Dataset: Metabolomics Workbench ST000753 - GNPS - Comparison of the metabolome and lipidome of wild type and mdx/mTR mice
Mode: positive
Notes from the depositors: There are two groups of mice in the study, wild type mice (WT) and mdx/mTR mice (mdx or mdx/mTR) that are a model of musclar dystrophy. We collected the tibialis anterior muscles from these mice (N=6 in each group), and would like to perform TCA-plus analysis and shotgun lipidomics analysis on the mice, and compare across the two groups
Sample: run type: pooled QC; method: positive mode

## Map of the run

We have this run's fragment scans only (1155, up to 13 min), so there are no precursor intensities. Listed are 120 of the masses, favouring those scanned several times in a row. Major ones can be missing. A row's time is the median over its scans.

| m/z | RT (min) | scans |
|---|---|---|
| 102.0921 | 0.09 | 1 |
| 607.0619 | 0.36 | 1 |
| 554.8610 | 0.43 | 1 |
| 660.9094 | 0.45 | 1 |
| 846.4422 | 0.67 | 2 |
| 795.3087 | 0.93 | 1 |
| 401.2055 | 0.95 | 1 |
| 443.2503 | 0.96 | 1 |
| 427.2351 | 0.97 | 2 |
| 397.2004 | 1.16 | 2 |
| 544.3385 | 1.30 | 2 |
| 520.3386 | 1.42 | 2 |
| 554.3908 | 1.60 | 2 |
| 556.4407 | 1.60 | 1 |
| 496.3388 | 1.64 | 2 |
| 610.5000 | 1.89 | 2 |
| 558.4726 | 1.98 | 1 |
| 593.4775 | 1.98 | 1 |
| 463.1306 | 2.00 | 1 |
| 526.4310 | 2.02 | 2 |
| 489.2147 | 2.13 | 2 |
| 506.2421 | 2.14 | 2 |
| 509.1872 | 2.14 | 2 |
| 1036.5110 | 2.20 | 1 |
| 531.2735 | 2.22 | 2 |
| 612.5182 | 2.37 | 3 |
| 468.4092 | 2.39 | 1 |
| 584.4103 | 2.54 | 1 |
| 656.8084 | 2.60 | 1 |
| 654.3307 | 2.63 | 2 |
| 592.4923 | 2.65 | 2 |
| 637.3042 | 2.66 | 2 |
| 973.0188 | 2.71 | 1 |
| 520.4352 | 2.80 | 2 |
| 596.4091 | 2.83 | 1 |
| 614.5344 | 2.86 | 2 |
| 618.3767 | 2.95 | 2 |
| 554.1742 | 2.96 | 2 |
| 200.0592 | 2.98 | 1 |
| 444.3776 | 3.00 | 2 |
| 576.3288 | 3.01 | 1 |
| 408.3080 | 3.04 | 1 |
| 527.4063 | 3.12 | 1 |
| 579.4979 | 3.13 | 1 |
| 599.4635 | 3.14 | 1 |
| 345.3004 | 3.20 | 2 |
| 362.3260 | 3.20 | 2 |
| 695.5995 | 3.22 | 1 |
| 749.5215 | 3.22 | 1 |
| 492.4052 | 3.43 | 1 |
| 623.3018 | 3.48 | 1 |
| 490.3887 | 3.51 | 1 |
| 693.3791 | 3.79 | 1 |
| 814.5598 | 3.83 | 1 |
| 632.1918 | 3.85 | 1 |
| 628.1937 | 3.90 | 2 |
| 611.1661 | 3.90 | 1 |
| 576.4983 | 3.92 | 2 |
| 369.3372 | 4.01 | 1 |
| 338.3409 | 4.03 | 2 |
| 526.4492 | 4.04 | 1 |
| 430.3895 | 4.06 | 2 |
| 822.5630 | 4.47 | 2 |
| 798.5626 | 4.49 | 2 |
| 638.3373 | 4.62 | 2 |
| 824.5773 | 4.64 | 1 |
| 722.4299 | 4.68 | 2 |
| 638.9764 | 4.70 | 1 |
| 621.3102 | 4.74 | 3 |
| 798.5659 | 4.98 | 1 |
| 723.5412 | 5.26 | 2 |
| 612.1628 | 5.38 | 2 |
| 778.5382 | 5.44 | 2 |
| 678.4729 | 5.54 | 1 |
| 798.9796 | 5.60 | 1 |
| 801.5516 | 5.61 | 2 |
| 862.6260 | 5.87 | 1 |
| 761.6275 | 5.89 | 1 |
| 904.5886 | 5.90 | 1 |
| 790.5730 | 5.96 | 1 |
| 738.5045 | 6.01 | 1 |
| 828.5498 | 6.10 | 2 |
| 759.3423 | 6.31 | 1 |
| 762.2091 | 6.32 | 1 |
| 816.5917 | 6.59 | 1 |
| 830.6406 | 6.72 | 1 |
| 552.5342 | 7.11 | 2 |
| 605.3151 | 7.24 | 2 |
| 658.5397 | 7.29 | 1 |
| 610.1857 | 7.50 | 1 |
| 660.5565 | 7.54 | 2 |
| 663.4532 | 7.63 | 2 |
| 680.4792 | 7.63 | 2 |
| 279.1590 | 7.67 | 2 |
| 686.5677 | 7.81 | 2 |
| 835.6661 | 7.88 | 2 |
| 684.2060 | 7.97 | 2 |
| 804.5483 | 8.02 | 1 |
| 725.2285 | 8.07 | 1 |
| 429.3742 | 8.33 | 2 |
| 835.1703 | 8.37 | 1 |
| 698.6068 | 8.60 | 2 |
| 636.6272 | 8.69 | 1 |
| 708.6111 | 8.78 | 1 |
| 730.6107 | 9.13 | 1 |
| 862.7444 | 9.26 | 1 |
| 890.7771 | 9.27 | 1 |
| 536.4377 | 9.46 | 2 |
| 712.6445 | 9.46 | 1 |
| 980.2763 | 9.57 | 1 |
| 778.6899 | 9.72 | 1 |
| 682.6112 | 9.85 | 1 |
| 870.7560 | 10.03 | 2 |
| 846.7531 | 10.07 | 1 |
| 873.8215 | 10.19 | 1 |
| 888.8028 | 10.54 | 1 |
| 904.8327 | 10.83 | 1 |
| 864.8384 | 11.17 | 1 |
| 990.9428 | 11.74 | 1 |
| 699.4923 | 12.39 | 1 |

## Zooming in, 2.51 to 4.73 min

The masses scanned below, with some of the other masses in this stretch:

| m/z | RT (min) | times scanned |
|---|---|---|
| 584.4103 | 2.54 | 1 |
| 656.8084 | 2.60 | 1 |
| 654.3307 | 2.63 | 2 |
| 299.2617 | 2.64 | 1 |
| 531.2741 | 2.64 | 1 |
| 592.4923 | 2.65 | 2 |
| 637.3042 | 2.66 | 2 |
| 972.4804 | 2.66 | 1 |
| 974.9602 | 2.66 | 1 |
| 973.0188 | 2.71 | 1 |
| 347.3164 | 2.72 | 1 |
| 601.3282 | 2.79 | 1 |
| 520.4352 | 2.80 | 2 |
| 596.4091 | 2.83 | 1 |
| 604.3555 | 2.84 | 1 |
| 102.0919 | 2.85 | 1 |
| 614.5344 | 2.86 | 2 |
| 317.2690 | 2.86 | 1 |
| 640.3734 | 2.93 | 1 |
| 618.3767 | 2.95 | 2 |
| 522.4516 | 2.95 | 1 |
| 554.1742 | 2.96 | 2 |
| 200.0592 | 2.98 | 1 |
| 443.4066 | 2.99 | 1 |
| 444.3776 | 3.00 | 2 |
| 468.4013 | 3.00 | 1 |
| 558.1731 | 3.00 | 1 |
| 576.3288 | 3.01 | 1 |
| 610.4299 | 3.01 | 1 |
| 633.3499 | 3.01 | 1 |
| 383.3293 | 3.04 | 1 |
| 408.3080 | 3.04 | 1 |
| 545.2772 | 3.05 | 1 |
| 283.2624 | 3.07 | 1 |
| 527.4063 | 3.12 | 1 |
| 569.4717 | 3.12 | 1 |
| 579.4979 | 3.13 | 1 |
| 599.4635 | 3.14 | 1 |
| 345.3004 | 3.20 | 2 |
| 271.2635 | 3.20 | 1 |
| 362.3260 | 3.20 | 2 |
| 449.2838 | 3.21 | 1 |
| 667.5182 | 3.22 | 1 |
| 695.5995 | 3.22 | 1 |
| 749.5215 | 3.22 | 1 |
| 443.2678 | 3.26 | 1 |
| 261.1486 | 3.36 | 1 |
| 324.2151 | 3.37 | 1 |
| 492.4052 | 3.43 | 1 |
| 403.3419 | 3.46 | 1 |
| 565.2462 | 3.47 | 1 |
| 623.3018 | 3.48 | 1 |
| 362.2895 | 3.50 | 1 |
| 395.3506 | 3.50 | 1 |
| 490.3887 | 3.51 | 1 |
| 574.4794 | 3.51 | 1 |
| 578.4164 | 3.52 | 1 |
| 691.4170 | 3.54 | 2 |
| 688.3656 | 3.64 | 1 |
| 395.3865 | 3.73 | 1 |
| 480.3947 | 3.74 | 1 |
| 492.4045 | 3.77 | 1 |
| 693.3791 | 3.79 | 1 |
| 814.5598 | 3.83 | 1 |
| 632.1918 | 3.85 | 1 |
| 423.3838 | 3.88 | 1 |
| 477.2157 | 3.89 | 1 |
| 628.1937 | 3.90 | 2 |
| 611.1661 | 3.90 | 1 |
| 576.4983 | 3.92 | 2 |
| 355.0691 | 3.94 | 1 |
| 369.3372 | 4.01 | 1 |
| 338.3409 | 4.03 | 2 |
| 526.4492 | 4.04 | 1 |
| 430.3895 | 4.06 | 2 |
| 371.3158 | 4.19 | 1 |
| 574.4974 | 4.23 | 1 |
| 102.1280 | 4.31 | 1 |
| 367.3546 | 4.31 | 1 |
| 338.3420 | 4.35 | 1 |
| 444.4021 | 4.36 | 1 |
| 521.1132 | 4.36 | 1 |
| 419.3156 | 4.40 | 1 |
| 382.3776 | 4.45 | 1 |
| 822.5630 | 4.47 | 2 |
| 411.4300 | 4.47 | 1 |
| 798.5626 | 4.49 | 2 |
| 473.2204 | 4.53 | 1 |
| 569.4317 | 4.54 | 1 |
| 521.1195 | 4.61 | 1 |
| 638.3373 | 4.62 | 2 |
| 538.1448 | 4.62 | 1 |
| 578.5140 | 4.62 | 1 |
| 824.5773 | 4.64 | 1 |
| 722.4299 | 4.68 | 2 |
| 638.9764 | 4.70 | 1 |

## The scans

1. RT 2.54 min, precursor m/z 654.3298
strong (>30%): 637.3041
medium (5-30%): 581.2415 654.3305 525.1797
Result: Tentatively CC(C)(C)c1ccc(OP2(=O)OCC3(CO2)COP(=O)(Oc2ccc(C(C)(C)C)cc2C(C)(C)C)OC3)c(C(C)(C)C)c1 (C33H50O8P2, [M+NH4]+). Confidence 0.63.
Assigned peaks: 654.3305: precursor; 637.3041: C33H51O8P2+ (NH3 lost); 581.2415: C29H43O8P2+ (C4H11N lost); 525.1797: C25H35O8P2+
Candidates for C33H50O8P2 [M+NH4]+, with the chance of each: CC(C)(C)c1ccc(OP2(=O)OCC3(CO2)COP(=O)(Oc2ccc(C(C)(C)C)cc2C(C)(C)C)OC3)c(C(C)(C)C)c1 (0.63); not listed (0.37)

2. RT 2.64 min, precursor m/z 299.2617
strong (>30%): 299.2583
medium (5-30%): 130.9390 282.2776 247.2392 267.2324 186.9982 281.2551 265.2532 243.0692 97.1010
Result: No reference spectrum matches. No confident formula. Low-mass fragments fit 97.1010 C7H13+.

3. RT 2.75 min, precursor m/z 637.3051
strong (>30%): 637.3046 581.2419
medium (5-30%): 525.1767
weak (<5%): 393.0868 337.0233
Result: This mass peaks at the same time as that of scan 1, and the two masses fit one molecule, C33H50O8P2, as [M+NH4]+ there and [M+H]+ here. So this ion is probably C33H51O8P2+.
Assigned peaks: 637.3046: precursor; 581.2419: C29H43O8P2+ (C4H8 lost); 525.1767: C25H35O8P2+; 393.0868: C15H23O8P2+; 337.0233: C11H15O8P2+

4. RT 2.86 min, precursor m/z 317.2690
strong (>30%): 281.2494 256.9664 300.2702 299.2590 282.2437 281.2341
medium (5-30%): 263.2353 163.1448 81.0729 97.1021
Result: Ion formula C18H37O4+; adduct and structure open.

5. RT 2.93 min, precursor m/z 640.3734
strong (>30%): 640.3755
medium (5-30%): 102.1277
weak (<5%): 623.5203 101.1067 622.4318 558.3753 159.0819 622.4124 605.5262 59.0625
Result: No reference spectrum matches. No confident formula. Low-mass fragments fit 102.1277 C6H16N+, 101.1067 C5H13N2+.

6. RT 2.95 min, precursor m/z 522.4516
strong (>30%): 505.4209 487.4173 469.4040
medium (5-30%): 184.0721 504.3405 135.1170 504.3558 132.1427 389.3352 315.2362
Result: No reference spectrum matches. No confident formula. Mass differences fit H2O + NH3 to 487.4173. Low-mass fragments fit 135.1170 C10H15+.

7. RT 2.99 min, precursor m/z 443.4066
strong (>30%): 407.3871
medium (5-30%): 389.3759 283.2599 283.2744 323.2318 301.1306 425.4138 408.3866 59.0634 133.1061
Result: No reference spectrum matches. Candidate ion formulas, none certain: C27H55O4+, score 0.61. If right, neutral C27H54O4, [M+H]+. Assuming C27H55O4+: fragment formulas: 407.3871 C27H51O2+, 389.3759 C27H49O+. Mass differences fit 2 H2O to 407.3871, 3 H2O to 389.3759.

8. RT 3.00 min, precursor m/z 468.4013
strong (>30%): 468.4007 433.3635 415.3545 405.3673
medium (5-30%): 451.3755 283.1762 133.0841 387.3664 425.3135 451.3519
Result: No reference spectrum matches. No confident formula. Mass differences fit NH3 to 451.3755, H2O + NH3 to 433.3635.

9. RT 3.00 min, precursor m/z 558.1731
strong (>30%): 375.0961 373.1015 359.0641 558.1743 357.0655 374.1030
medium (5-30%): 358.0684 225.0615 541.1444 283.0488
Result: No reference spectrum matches. Candidate ion formulas, none certain: C23H32N3O11S+, score 0.28; C26H28N3O11+, score 0.12; C27H32N3O6S2+, score 0.12.

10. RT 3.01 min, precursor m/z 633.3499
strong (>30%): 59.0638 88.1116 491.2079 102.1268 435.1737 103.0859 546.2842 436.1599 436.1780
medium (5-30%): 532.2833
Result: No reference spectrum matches. No confident formula. Low-mass fragments fit 103.0859 C4H11N2O+, 102.1268 C6H16N+, 88.1116 C5H14N+.

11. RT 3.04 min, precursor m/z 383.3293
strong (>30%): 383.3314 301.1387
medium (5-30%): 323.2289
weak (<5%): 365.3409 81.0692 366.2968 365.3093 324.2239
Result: Ion formula probably C27H43O+. This spectrum alone may not be enough to confirm it.

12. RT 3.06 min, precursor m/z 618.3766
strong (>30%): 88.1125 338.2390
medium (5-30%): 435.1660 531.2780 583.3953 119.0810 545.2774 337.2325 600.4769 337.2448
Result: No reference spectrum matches. No confident formula. Low-mass fragments fit 119.0810 C4H11N2O2+, 88.1125 C5H14N+.

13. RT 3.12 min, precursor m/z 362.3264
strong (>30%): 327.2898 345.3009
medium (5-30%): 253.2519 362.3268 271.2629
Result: Likely the lipid MG 17:0 (C20H40O4, [M+NH4]+). Confidence 0.83.
Assigned peaks: 362.3268: precursor; 345.3009: C20H41O4+ (NH3 lost); 327.2898: C20H39O3+ (H2O + NH3 lost); 271.2629: C17H35O2+ (C3H9NO2 lost); 253.2519: C17H33O+

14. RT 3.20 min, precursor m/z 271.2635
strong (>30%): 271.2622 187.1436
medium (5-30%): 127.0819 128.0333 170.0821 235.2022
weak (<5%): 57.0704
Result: Ion formula probably C17H35O2+.

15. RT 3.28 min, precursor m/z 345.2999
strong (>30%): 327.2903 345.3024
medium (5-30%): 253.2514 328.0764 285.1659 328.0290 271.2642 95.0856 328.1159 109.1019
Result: Comes out with scan 13, and together they fit one molecule, C20H40O4, as [M+NH4]+ there and [M+H]+ here. Tentatively the lipid MG 17:0 (C20H40O4, [M+H]+). This scan alone may not settle the call. Confidence 0.58.
Assigned peaks: 345.3024: precursor; 327.2903: C20H39O3+ (H2O lost); 271.2642: C17H35O2+ (C3H6O2 lost); 253.2514: C17H33O+ (C3H8O3 lost); 109.1019: C8H13+; 95.0856: C7H11+

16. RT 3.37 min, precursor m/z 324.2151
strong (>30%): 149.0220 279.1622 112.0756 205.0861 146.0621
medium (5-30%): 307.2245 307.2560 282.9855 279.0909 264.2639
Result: Ion formula probably C18H30NO4+. This scan alone may not settle the call.

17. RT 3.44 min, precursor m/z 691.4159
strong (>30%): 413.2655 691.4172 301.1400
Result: Ion formula probably C40H60NaO8+. Confidence 0.57.
Assigned peaks: 691.4172: precursor; 413.2655: C24H38NaO4+; 301.1400: C16H22NaO4+

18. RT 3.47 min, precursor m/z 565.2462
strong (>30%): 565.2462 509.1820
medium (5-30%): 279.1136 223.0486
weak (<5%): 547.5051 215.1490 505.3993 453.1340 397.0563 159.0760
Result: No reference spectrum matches. No confident formula. Mass differences fit C4H8 to 509.1820. Low-mass fragments fit 159.0760 C6H11N2O3+.

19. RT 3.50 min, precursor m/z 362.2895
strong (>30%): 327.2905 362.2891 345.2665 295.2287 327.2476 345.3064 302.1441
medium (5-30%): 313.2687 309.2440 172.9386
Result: Ion formula probably C19H40NO5+.

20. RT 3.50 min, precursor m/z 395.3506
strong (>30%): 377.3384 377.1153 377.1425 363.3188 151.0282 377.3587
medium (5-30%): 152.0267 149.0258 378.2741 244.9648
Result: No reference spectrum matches. No confident formula.

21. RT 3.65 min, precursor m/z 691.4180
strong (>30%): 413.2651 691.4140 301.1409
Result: Ion formula C40H60NaO8+; adduct and structure open. This scan alone may not settle the call. Confidence 0.91.
Assigned peaks: 691.4140: precursor; 413.2651: C24H38NaO4+; 301.1409: C16H22NaO4+

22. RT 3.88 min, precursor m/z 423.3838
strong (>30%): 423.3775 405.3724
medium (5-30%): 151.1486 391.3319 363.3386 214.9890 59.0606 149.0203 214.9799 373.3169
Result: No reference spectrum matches. Candidate ion formulas, none certain: C27H51O3+, score 0.78. Assuming C27H51O3+: peaks explained: 405.3724 C27H49O2+, 151.1486 C11H19+. Mass differences fit H2O to 405.3724.

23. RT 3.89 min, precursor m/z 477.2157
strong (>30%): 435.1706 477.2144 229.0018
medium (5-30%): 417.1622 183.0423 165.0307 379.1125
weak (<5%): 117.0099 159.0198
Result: Ion formula probably C22H39O7P2+. Confidence 0.74.
Assigned peaks: 477.2144: precursor; 435.1706: C19H33O7P2+ (C3H6 lost); 229.0018: C5H11O6P2+; 165.0307: C5H10O4P+; 159.0198: C6H8O3P+

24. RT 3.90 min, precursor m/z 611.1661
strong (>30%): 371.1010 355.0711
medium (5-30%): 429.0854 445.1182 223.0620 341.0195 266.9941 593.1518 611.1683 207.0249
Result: Likely siloxane background ion. Confidence 0.95.

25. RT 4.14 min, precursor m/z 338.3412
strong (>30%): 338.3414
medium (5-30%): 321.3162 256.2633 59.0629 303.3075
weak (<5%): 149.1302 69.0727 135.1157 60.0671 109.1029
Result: Tentatively the lipid FA 22:1 amide (C22H43NO, [M+H]+). Confidence 0.66.
Assigned peaks: 338.3414: precursor; 321.3162: C22H41O+ (NH3 lost); 256.2633: C16H34NO+ (C6H10 lost)

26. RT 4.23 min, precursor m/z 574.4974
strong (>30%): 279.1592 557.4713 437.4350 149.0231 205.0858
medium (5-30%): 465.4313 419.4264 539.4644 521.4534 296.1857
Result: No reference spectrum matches. Candidate ion formulas, none certain: C35H64N3O3+, score 0.33. Mass differences fit NH3 to 557.4713.

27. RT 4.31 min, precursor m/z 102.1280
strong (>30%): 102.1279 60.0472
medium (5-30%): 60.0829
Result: Ion formula probably C6H16N+.

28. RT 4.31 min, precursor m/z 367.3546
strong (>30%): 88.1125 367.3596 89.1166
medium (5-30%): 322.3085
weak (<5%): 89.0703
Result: Ion formula probably C24H47O2+.

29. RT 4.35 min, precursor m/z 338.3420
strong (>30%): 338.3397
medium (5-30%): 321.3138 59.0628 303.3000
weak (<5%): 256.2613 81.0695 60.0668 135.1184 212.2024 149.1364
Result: Ion formula C22H44NO+; adduct and structure open. This scan alone may not settle the call.

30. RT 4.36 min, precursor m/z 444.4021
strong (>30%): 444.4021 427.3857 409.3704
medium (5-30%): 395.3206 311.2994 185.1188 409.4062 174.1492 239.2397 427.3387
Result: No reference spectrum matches. No confident formula.

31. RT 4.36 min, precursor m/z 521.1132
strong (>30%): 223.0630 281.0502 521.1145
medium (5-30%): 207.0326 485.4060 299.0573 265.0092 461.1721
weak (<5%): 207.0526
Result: Likely siloxane background ion. Confidence 0.95.

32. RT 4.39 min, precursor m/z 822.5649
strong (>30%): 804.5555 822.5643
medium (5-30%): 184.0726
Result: C46H81NO9P+; most likely C46H80NO9P as [M+H]+. No structure assigned. Confidence 0.95. Class: Glycerophospholipids.
Assigned peaks: 822.5643: precursor; 804.5555: C46H79NO8P+ (H2O lost); 184.0726: C5H15NO4P+

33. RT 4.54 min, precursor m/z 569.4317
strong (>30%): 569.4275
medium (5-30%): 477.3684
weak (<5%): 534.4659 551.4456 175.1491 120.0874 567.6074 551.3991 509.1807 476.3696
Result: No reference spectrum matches. No confident formula.

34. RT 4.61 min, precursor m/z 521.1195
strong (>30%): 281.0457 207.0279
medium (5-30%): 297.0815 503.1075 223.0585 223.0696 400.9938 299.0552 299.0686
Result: Likely siloxane background ion. Confidence 0.95.

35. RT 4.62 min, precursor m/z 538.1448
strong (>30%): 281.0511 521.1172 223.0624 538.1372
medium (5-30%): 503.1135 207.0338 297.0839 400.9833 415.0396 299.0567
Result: Likely siloxane background ion. Confidence 0.95.

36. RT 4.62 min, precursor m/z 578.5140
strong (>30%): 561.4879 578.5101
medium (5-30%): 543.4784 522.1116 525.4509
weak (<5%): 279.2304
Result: C36H68NO4+; most likely C36H64O4 as [M+NH4]+. No structure assigned. Confidence 0.83. Class: Fatty Acyls.
Assigned peaks: 578.5101: precursor; 561.4879: C36H65O4+ (NH3 lost); 543.4784: C36H63O3+ (H2O + NH3 lost); 279.2304: C18H31O2+

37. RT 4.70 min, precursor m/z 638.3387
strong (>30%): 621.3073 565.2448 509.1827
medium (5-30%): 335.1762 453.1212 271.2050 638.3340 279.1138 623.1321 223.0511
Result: Ion formula probably C33H54NO7P2+. Confidence 0.59.
Assigned peaks: 638.3340: precursor; 621.3073: C33H51O7P2+ (NH3 lost); 565.2448: C29H43O7P2+ (C4H11N lost); 509.1827: C25H35O7P2+; 453.1212: C21H27O7P2+; 271.2050: C19H27O+; 223.0511: C11H12O3P+
Candidates for C33H50O7P2 [M+NH4]+, with the chance of each: CC(C)(C)c1ccc(OP2OCC3(CO2)COP(=O)(Oc2ccc(C(C)(C)C)cc2C(C)(C)C)OC3)c(C(C)(C)C)c1 (0.39); not listed (0.61)

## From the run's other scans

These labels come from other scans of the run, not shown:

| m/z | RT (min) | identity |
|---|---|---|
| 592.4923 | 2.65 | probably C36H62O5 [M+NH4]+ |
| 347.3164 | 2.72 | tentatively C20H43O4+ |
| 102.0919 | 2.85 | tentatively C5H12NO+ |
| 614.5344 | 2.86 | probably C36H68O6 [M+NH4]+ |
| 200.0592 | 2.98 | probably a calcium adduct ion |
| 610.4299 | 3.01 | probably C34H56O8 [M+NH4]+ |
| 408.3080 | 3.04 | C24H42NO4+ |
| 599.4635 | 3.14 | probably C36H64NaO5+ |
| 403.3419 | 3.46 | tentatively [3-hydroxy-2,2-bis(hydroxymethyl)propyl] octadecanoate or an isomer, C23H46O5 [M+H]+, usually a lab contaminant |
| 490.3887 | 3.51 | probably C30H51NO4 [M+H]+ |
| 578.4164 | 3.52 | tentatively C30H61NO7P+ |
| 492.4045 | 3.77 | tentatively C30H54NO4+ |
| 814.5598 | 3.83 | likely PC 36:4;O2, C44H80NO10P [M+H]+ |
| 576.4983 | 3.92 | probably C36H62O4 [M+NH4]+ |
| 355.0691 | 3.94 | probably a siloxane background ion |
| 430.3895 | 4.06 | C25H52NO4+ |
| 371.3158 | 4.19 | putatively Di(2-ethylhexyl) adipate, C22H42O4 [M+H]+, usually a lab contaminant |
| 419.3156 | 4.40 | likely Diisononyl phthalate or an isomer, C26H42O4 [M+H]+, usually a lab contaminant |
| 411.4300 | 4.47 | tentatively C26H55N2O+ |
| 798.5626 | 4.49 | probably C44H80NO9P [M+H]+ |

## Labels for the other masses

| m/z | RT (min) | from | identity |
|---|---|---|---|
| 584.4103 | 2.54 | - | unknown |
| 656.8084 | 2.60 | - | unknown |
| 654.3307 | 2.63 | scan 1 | tentatively CC(C)(C)c1ccc(OP2(=O)OCC3(CO2)COP(=O)(Oc2ccc(C(C)(C)C)cc2C(C)(C)C)OC3)c(C(C)(C)C)c1, C33H50O8P2 [M+NH4]+, usually a lab contaminant |
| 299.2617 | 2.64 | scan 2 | unknown |
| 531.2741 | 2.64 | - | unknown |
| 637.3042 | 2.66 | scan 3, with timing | probably [M+H]+ of the molecule that gives 654.3307 (C33H50O8P2), usually a lab contaminant |
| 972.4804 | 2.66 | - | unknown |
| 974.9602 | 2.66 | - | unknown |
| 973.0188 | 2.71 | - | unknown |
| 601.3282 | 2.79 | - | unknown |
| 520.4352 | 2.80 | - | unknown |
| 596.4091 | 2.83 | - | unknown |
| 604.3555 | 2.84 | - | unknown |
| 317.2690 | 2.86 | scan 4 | probably C18H37O4+ |
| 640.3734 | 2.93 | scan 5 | unknown |
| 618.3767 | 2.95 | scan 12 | unknown |
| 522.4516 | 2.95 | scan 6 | unknown |
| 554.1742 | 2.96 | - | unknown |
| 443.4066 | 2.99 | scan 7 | unknown |
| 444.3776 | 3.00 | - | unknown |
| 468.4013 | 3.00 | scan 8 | unknown |
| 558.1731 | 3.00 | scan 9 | unknown |
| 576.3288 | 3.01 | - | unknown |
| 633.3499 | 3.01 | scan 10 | unknown |
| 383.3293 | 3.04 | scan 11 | tentatively C27H43O+ |
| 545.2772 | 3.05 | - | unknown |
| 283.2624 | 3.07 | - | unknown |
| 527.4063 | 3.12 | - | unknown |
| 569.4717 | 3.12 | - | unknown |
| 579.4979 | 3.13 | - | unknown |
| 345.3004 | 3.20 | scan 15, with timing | probably [M+H]+ of the molecule that gives 362.3260 (likely MG 17:0) |
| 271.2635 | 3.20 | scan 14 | tentatively C17H35O2+ |
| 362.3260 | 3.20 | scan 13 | likely MG 17:0, C20H40O4 [M+NH4]+ |
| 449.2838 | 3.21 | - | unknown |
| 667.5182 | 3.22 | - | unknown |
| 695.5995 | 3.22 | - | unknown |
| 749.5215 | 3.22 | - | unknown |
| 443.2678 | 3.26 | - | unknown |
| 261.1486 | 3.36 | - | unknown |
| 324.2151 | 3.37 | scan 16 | tentatively C18H30NO4+ |
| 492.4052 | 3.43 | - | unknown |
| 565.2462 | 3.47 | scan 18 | unknown |
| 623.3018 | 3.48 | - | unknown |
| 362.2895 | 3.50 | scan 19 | tentatively C19H40NO5+ |
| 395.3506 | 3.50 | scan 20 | unknown |
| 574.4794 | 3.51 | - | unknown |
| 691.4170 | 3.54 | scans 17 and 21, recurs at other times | tentatively C40H60NaO8+ (perhaps background, or a peak's tail) |
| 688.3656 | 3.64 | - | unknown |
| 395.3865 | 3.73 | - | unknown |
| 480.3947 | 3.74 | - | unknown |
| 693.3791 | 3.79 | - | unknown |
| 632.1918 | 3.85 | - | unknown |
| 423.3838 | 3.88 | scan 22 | unknown |
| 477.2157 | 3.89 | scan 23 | tentatively C22H39O7P2+ |
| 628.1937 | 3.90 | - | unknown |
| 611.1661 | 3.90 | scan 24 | probably a siloxane background ion |
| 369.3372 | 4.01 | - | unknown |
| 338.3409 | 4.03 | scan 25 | tentatively FA 22:1 amide, C22H43NO [M+H]+, usually a lab contaminant |
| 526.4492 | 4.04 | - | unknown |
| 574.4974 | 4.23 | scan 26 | unknown |
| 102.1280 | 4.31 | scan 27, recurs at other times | tentatively C6H16N+ (perhaps background, or a peak's tail) |
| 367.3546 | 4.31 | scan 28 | tentatively C24H47O2+ |
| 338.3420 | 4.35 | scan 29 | probably C22H44NO+ |
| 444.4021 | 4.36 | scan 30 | unknown |
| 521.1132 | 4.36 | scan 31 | probably a siloxane background ion |
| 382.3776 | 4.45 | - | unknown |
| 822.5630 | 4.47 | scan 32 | probably C46H80NO9P [M+H]+ |
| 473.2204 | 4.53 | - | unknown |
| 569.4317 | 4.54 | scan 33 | unknown |
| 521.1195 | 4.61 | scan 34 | probably a siloxane background ion |
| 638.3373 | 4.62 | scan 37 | tentatively C33H54NO7P2+ |
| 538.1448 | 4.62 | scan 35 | probably a siloxane background ion |
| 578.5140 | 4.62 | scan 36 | probably C36H64O4 [M+NH4]+ |
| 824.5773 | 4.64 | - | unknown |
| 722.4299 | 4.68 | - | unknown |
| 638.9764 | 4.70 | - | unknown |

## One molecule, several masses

- At 2.63 min, 2 masses probably come from one molecule, tentatively CC(C)(C)c1ccc(OP2(=O)OCC3(CO2)COP(=O)(Oc2ccc(C(C)(C)C)cc2C(C)(C)C)OC3)c(C(C)(C)C)c1 (C33H50O8P2), usually a lab contaminant: 654.3307 [M+NH4]+ and 637.3042 [M+H]+.
- At 3.20 min, 2 masses probably come from one molecule, likely MG 17:0 (C20H40O4): 362.3260 [M+NH4]+ and 345.3004 [M+H]+.